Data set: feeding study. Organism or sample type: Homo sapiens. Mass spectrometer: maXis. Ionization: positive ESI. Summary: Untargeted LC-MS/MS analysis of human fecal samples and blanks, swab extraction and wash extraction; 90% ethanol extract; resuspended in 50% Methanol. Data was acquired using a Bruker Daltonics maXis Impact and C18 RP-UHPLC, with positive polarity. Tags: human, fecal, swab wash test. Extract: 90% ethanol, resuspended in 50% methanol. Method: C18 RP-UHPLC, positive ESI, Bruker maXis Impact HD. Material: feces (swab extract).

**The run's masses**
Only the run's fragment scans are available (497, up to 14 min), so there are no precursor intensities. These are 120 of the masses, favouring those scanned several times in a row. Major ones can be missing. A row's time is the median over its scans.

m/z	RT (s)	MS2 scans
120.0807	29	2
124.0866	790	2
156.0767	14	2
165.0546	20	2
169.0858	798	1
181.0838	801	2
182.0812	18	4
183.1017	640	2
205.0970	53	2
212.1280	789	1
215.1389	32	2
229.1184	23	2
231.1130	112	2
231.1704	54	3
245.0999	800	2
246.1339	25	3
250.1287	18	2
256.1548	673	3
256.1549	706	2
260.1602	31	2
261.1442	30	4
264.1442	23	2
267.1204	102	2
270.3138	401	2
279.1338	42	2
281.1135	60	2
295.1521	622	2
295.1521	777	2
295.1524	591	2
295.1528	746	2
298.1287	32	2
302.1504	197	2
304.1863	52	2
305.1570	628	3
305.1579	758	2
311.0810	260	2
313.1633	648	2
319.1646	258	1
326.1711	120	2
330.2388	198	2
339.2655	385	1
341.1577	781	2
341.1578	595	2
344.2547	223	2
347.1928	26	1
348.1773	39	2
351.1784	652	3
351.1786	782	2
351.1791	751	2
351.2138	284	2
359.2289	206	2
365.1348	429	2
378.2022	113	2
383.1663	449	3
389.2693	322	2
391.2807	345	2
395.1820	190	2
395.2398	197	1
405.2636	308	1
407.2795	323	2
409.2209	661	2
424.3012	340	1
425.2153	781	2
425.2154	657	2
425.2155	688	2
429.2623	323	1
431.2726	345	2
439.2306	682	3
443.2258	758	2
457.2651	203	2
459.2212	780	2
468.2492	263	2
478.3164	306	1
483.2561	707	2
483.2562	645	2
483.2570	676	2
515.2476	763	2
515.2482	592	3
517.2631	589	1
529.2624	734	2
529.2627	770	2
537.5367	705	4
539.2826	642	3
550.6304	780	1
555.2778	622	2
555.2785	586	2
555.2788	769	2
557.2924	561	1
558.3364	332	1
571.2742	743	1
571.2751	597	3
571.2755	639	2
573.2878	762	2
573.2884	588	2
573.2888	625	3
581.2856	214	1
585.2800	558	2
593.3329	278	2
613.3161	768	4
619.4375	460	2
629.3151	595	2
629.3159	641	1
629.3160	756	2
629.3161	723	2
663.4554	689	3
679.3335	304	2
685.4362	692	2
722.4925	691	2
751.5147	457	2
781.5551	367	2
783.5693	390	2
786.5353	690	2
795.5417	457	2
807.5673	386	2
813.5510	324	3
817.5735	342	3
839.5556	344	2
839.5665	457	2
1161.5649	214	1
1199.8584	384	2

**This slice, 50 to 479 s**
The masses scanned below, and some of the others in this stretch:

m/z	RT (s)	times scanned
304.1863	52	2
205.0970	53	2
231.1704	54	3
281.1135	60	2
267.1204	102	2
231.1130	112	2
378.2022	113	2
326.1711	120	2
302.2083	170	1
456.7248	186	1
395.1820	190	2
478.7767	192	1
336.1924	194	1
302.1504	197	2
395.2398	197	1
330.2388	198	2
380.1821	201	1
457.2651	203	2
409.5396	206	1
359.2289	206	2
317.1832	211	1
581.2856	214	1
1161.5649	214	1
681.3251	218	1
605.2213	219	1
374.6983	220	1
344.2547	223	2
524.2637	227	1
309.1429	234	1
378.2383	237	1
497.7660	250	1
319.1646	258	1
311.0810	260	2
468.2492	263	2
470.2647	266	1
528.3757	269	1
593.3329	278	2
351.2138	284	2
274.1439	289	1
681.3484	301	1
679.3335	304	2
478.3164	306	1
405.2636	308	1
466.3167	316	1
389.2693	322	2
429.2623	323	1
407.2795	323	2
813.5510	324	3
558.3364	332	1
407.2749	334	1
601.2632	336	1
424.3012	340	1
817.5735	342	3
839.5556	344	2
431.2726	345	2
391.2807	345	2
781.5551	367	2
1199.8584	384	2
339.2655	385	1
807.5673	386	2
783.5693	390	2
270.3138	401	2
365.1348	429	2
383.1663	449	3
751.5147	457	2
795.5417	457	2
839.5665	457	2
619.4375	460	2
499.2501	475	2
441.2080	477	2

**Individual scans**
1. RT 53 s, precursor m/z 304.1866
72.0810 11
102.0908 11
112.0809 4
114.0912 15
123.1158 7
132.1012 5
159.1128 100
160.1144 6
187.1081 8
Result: [M+H]+ of C13H25N3O5; a weak lead is Ser-Val-Val, CC(C)C(NC(=O)C(NC(=O)C(N)CO)C(C)C)C(=O)O or something close to it.
Peak assignments:
187.1081 = C8H15N2O3+
159.1128 = C7H15N2O2+
132.1012 = C6H14NO2+
123.1158 = C9H15+
114.0912 = C6H12NO+
102.0908 = C5H12NO+
72.0810 = C4H10N+

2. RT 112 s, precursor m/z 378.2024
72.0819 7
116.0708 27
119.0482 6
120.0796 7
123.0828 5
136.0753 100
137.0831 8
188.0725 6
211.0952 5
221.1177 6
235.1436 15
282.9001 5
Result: Likely Tyr-Val-Pro, CC(C)C(NC(=O)C(N)Cc1ccc(O)cc1)C(=O)N1CCCC1C(=O)O or a close isomer (C19H27N3O5, [M+H]+).
Peak assignments:
235.1436 = C13H19N2O2+
221.1177 = C13H17O3+
136.0753 = C8H10NO+
119.0482 = C8H7O+
116.0708 = C5H10NO2+

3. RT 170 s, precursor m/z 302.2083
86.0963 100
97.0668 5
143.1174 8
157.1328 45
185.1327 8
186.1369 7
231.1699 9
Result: [M+H]+ of C14H27N3O4; a weak lead is Ala-Ile-Val, CCC(C)C(NC(=O)C(C)N)C(=O)NC(C(=O)O)C(C)C or something close to it.
Peak assignments:
231.1699 = C11H23N2O3+ loss of C3H5NO
157.1328 = C8H17N2O+
143.1174 = C7H15N2O+
86.0963 = C5H12N+

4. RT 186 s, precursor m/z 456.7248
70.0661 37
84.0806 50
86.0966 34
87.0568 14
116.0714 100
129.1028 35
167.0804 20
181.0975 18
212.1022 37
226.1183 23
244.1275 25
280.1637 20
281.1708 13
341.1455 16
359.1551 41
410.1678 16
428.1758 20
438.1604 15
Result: Fragments with one fitting formula: 129.1028 C6H13N2O+, 86.0966 C5H12N+, 84.0806 C5H10N+. Possible markers: 86.0966 (leucine or isoleucine immonium), 84.0806 (lysine or pipecolate immonium). No formula scored well. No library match.

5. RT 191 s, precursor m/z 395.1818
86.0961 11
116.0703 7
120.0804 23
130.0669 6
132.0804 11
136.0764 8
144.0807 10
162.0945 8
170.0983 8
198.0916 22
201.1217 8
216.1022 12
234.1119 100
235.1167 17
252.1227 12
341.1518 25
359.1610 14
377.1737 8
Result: Neutral losses: 2 H2O to 359.1610. Fragments with one fitting formula: 144.0807 C10H10N+, 132.0804 C9H10N+, 120.0804 C8H10N+, 116.0703 C5H10NO2+, 86.0961 C5H12N+. Possible markers: 120.0804 (phenylalanine immonium). No formula scored well. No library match.

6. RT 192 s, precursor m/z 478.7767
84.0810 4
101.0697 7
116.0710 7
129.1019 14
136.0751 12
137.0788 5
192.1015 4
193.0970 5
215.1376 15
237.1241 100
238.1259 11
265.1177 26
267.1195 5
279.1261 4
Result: Fragments with one fitting formula: 129.1019 C6H13N2O+, 116.0710 C5H10NO2+. No formula scored well. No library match.

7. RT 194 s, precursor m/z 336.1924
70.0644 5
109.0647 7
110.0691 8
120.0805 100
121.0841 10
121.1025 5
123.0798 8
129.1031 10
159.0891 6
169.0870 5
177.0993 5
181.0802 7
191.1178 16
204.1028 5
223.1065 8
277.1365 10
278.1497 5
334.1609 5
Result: Ion C17H26N3O4+, likely [M+H]+ of C17H25N3O4; structure open.
Peak assignments:
278.1497 = C14H20N3O3+ loss of C3H6O
223.1065 = C11H15N2O3+
191.1178 = C11H15N2O+
129.1031 = C6H13N2O+
120.0805 = C8H10N+
109.0647 = C7H9O+
70.0644 = C4H8N+
Candidates for C17H25N3O4 [M+H]+, with the chance of each:
Phe-Ala-Val, CC(NC(=O)C(N)Cc1ccccc1)C(=O)NC(C(=O)O)C(C)C 0.29
Ala-Phe-Val, CC(N)C(=O)NC(Cc1ccccc1)C(=O)NC(C(=O)O)C(C)C 0.18
other 0.53

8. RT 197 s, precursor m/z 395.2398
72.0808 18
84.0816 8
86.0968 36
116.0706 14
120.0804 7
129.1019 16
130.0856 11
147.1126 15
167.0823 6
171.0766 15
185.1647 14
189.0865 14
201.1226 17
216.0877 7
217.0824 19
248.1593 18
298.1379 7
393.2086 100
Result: Fragments with one fitting formula: 171.0766 C7H11N2O3+, 147.1126 C6H15N2O2+, 129.1019 C6H13N2O+, 120.0804 C8H10N+, 116.0706 C5H10NO2+, 86.0968 C5H12N+, 72.0808 C4H10N+. Possible markers: 86.0968 (leucine or isoleucine immonium). No formula scored well. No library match.

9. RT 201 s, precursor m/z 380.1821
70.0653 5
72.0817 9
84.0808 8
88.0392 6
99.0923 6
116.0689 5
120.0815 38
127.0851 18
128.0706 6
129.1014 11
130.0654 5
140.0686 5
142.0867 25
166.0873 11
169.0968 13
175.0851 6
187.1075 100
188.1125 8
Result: Fragments with one fitting formula: 169.0968 C8H13N2O2+, 142.0867 C7H12NO2+, 130.0654 C9H8N+, 128.0706 C6H10NO2+, 88.0392 C3H6NO2+, 84.0808 C5H10N+, 70.0653 C4H8N+. No formula scored well. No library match.

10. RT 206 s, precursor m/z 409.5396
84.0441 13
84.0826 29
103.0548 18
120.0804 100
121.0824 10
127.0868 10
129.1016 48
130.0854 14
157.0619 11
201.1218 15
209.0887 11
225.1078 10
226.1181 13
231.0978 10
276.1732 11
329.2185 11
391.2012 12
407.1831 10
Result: Fragments with one fitting formula: 127.0868 C6H11N2O+, 120.0804 C8H10N+, 103.0548 C8H7+, 84.0441 C4H6NO+. Possible markers: 120.0804 (phenylalanine immonium). No formula scored well. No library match.

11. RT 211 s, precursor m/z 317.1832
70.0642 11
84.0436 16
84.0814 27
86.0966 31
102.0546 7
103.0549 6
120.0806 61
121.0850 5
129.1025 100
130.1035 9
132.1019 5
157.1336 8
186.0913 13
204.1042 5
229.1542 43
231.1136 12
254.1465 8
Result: Tentative composition C16H26N2NaO3+. Another ion of the same compound would help confirm this.
Peak assignments:
229.1542 = C11H21N2O3+ loss of C5H5Na
157.1336 = C8H17N2O+
132.1019 = C6H14NO2+
129.1025 = C6H13N2O+
120.0806 = C8H10N+
103.0549 = C8H7+
102.0546 = C4H8NO2+
86.0966 = C5H12N+
84.0814 = C5H10N+
84.0436 = C4H6NO+
70.0642 = C4H8N+

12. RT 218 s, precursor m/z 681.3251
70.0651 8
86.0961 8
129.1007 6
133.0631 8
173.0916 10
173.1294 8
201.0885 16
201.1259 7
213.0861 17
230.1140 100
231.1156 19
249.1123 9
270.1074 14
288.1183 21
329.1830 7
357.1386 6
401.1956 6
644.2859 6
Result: Fragments with one fitting formula: 173.0916 C7H13N2O3+, 86.0961 C5H12N+, 70.0651 C4H8N+. No formula scored well. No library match.

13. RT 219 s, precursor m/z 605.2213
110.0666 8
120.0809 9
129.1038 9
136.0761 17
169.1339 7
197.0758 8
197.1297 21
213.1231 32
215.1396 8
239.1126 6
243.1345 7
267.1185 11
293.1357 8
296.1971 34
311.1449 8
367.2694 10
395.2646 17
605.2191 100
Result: Fragments with one fitting formula: 169.1339 C9H17N2O+, 136.0761 C8H10NO+, 120.0809 C8H10N+. Possible markers: 136.0761 (tyrosine immonium), 120.0809 (phenylalanine immonium). No formula scored well. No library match.

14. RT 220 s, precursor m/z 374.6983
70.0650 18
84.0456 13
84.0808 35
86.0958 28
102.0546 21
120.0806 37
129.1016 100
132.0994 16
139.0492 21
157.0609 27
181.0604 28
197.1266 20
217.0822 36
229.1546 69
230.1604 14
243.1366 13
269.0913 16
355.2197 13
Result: Fragments with one fitting formula: 157.0609 C6H9N2O3+, 120.0806 C8H10N+, 102.0546 C4H8NO2+, 86.0958 C5H12N+, 84.0808 C5H10N+, 70.0650 C4H8N+. Possible markers: 120.0806 (phenylalanine immonium), 86.0958 (leucine or isoleucine immonium), 84.0808 (lysine or pipecolate immonium). No formula scored well. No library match.

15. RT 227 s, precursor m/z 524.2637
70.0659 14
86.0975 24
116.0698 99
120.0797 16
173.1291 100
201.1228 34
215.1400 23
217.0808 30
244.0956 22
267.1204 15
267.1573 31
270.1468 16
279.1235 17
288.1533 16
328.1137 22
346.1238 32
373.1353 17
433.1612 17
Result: Fragments with one fitting formula: 116.0698 C5H10NO2+. No formula scored well. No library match.

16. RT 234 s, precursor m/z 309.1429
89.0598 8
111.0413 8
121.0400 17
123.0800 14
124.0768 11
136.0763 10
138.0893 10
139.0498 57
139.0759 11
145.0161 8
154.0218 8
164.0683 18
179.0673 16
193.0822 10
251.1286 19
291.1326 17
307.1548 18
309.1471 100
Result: Neutral losses: H2O to 291.1326. Fragments with one fitting formula: 139.0759 C8H11O2+, 139.0498 C6H7N2O2+, 136.0763 C8H10NO+, 89.0598 C4H9O2+. Possible markers: 136.0763 (tyrosine immonium). No formula scored well. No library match.

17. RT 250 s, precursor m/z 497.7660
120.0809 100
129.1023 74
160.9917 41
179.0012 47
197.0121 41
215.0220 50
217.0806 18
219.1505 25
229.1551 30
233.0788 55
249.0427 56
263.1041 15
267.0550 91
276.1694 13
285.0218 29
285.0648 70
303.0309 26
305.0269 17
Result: Fragments with one fitting formula: 129.1023 C6H13N2O+, 120.0809 C8H10N+. Possible markers: 120.0809 (phenylalanine immonium). No formula scored well. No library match.

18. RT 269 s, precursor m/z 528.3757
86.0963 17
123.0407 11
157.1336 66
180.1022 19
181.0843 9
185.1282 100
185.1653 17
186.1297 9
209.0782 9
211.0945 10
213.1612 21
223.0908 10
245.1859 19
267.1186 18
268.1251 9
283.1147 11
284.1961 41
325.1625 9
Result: Tentative composition C26H50N5O6+.
Peak assignments:
284.1961 = C14H26N3O3+
268.1251 = C7H18N5O6+
245.1859 = C12H25N2O3+
211.0945 = C9H13N3O3+•
185.1653 = C10H21N2O+
185.1282 = C9H17N2O2+
180.1022 = C10H14NO2+
157.1336 = C8H17N2O+
86.0963 = C5H12N+
Candidates for C26H49N5O6 [M+H]+, with the chance of each:
CC(C)CC(N)C(=O)NC(C(=O)NC(C)C(=O)NC(CC(C)C)C(=O)NC(CC(C)C)C(=O)O)C(C)C 0.15
CCC(C)C(N)C(=O)NC(C(=O)NC(C)C(=O)NC(CC(C)C)C(=O)NC(C(=O)O)C(C)CC)C(C)C (in silico) 0.04
CC(C)CC(N)C(=O)NC(C)C(=O)NC(C(=O)NC(CC(C)C)C(=O)NC(CC(C)C)C(=O)O)C(C)C (in silico) 0.03
other 0.78

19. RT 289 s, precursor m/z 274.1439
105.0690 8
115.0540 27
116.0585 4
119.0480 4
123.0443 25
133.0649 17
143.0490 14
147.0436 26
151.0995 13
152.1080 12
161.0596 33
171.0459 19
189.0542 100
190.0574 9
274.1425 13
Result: Tentatively O=C(C=CC=Cc1ccc(O)c(O)c1)N1CCCCC1 (C16H19NO3, [M+H]+).
Peak assignments:
274.1425 = precursor
189.0542 = C11H9O3+ loss of C5H11N
161.0596 = C10H9O2+
151.0995 = C9H13NO+•
147.0436 = C9H7O2+
143.0490 = C10H7O+
133.0649 = C9H9O+
115.0540 = C9H7+
105.0690 = C8H9+
Candidates for C16H19NO3 [M+H]+, with the chance of each:
O=C(C=CC=Cc1ccc(O)c(O)c1)N1CCCCC1 0.65
O=C(C=CC=Cc1cccc(O)c1O)N1CCCCC1 (in silico) 0.03
other 0.32

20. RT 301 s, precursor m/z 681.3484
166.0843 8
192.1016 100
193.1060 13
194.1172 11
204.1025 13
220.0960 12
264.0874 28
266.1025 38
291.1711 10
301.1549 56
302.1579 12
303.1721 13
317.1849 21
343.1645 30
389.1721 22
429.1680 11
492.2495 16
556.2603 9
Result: Tentative composition C36H49N4O9+.
Peak assignments:
492.2495 = C28H34N3O5+
389.1721 = C20H25N2O6+
343.1645 = C19H23N2O4+
317.1849 = C18H25N2O3+
303.1721 = C20H21N3+•
301.1549 = C17H21N2O3+
291.1711 = C16H23N2O3+
266.1025 = C13H16NO5+
264.0874 = C13H14NO5+
220.0960 = C12H14NO3+
204.1025 = C12H14NO2+
194.1172 = C11H16NO2+
192.1016 = C11H14NO2+

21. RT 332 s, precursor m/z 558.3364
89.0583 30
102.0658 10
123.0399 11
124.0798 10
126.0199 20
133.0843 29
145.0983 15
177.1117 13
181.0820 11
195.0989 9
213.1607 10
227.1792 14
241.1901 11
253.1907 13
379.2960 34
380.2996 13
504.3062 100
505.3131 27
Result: Fragments with one fitting formula: 102.0658 C3H8N3O+. No formula scored well. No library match.

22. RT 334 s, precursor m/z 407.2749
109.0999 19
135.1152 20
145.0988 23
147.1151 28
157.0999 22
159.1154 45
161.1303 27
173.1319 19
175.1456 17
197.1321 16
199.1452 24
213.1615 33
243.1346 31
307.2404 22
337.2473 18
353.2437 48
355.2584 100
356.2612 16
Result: Neutral losses: 3 H2O to 353.2437. Fragments with one fitting formula: 173.1319 C13H17+. No formula scored well. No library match.

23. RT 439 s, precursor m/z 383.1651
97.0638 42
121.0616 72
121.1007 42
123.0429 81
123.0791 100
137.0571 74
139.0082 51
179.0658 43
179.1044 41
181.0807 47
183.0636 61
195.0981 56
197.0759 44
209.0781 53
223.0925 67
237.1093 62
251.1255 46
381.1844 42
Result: Fragments with one fitting formula: 121.1007 C9H13+. No formula scored well. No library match.

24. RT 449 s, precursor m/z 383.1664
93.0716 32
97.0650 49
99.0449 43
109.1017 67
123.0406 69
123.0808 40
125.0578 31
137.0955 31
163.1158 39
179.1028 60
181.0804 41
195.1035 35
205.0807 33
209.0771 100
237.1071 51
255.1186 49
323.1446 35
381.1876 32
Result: Neutral losses: C2H4O2 to 323.1446. Fragments with one fitting formula: 109.1017 C8H13+, 97.0650 C6H9O+. No formula scored well. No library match.

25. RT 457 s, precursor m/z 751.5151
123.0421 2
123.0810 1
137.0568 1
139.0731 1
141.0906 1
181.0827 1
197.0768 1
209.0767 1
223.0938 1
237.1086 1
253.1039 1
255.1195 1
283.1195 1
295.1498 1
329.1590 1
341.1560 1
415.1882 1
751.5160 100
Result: Tentative composition C37H76NaO13+. Another ion of the same compound would help confirm this.
Peak assignments:
751.5160 = precursor
329.1590 = C16H25O7+
141.0906 = C8H13O2+
139.0731 = C6H12NaO2+

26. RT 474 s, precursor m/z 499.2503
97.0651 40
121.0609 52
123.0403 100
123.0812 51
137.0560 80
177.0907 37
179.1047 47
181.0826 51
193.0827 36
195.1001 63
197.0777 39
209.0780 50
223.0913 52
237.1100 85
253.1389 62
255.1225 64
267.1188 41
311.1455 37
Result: Fragments with one fitting formula: 97.0651 C6H9O+. No formula scored well. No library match.

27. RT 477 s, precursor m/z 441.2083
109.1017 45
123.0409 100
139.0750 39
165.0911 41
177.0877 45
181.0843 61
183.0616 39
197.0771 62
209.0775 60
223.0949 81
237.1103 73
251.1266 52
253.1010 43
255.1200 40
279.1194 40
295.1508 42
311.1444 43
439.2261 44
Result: Tentative composition C20H34NaO9+. This scan alone may not settle the call.
Peak assignments:
295.1508 = C14H24NaO5+
279.1194 = C13H20NaO5+
255.1200 = C11H20NaO5+
251.1266 = C14H19O4+
183.0616 = C7H12NaO4+
181.0843 = C8H14NaO3+
177.0877 = C9H14NaO2+
165.0911 = C10H13O2+
139.0750 = C8H11O2+
109.1017 = C8H13+

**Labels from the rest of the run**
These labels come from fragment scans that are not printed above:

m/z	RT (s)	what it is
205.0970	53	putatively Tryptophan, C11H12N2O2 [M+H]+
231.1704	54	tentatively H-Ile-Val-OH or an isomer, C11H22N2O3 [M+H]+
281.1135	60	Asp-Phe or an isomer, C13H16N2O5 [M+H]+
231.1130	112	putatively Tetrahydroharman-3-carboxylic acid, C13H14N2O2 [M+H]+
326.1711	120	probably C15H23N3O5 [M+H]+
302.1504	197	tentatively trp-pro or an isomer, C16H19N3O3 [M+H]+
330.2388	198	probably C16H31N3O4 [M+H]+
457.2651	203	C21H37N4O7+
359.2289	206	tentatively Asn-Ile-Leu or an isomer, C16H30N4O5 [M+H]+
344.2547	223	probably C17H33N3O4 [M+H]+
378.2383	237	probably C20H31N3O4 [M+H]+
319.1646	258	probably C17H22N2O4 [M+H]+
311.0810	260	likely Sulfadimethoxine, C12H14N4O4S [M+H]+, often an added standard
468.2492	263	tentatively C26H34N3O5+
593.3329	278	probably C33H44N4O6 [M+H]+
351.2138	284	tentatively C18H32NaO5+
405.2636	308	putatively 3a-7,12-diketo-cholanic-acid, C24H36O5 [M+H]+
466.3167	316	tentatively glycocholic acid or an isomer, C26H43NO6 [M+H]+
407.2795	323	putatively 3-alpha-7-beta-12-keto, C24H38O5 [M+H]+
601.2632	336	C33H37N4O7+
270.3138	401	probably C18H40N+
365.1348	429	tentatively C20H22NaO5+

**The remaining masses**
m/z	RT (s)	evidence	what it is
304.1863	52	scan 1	tentatively Ser-Val-Val or an isomer, C13H25N3O5 [M+H]+
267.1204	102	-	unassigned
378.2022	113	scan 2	likely Tyr-Val-Pro or an isomer, C19H27N3O5 [M+H]+
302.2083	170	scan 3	tentatively Ala-Ile-Val or an isomer, C14H27N3O4 [M+H]+
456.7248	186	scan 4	unassigned
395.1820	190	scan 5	unassigned
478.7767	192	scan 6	unassigned
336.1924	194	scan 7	probably C17H25N3O4 [M+H]+
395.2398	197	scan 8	unassigned
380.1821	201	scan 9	unassigned
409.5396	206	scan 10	unassigned
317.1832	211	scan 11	tentatively C16H26N2NaO3+
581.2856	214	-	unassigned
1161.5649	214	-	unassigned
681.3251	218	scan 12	unassigned
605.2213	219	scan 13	unassigned
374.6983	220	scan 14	unassigned
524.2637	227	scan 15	unassigned
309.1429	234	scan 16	unassigned
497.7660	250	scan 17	unassigned
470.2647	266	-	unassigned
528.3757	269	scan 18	tentatively C26H50N5O6+
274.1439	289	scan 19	tentatively O=C(C=CC=Cc1ccc(O)c(O)c1)N1CCCCC1, C16H19NO3 [M+H]+
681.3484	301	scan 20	tentatively C36H49N4O9+
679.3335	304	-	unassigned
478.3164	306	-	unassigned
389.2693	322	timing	probably [M+H-H2O]+ of the molecule that gives 407.2795 (putatively 3-alpha-7-beta-12-keto)
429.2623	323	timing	probably [M+Na]+ of the molecule that gives 407.2795 (putatively 3-alpha-7-beta-12-keto)
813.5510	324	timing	probably [2M+H]+ of the molecule that gives 407.2795 (putatively 3-alpha-7-beta-12-keto)
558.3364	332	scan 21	unassigned
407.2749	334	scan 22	unassigned
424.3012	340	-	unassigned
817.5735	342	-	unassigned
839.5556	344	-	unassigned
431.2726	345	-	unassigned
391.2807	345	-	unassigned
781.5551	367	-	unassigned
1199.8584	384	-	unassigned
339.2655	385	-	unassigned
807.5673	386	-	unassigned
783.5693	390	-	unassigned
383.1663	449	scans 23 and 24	unassigned
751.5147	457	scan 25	tentatively C37H76NaO13+
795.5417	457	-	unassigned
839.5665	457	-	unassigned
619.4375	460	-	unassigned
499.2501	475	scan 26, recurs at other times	unassigned (perhaps background, or a peak's tail)
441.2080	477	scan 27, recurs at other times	tentatively C20H34NaO9+ (perhaps background, or a peak's tail)

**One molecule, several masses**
- At 323 s, 4 masses probably come from one molecule, putatively 3-alpha-7-beta-12-keto (C24H38O5): 407.2795 [M+H]+, 429.2623 [M+Na]+, 389.2693 [M+H-H2O]+ and 813.5510 [2M+H]+.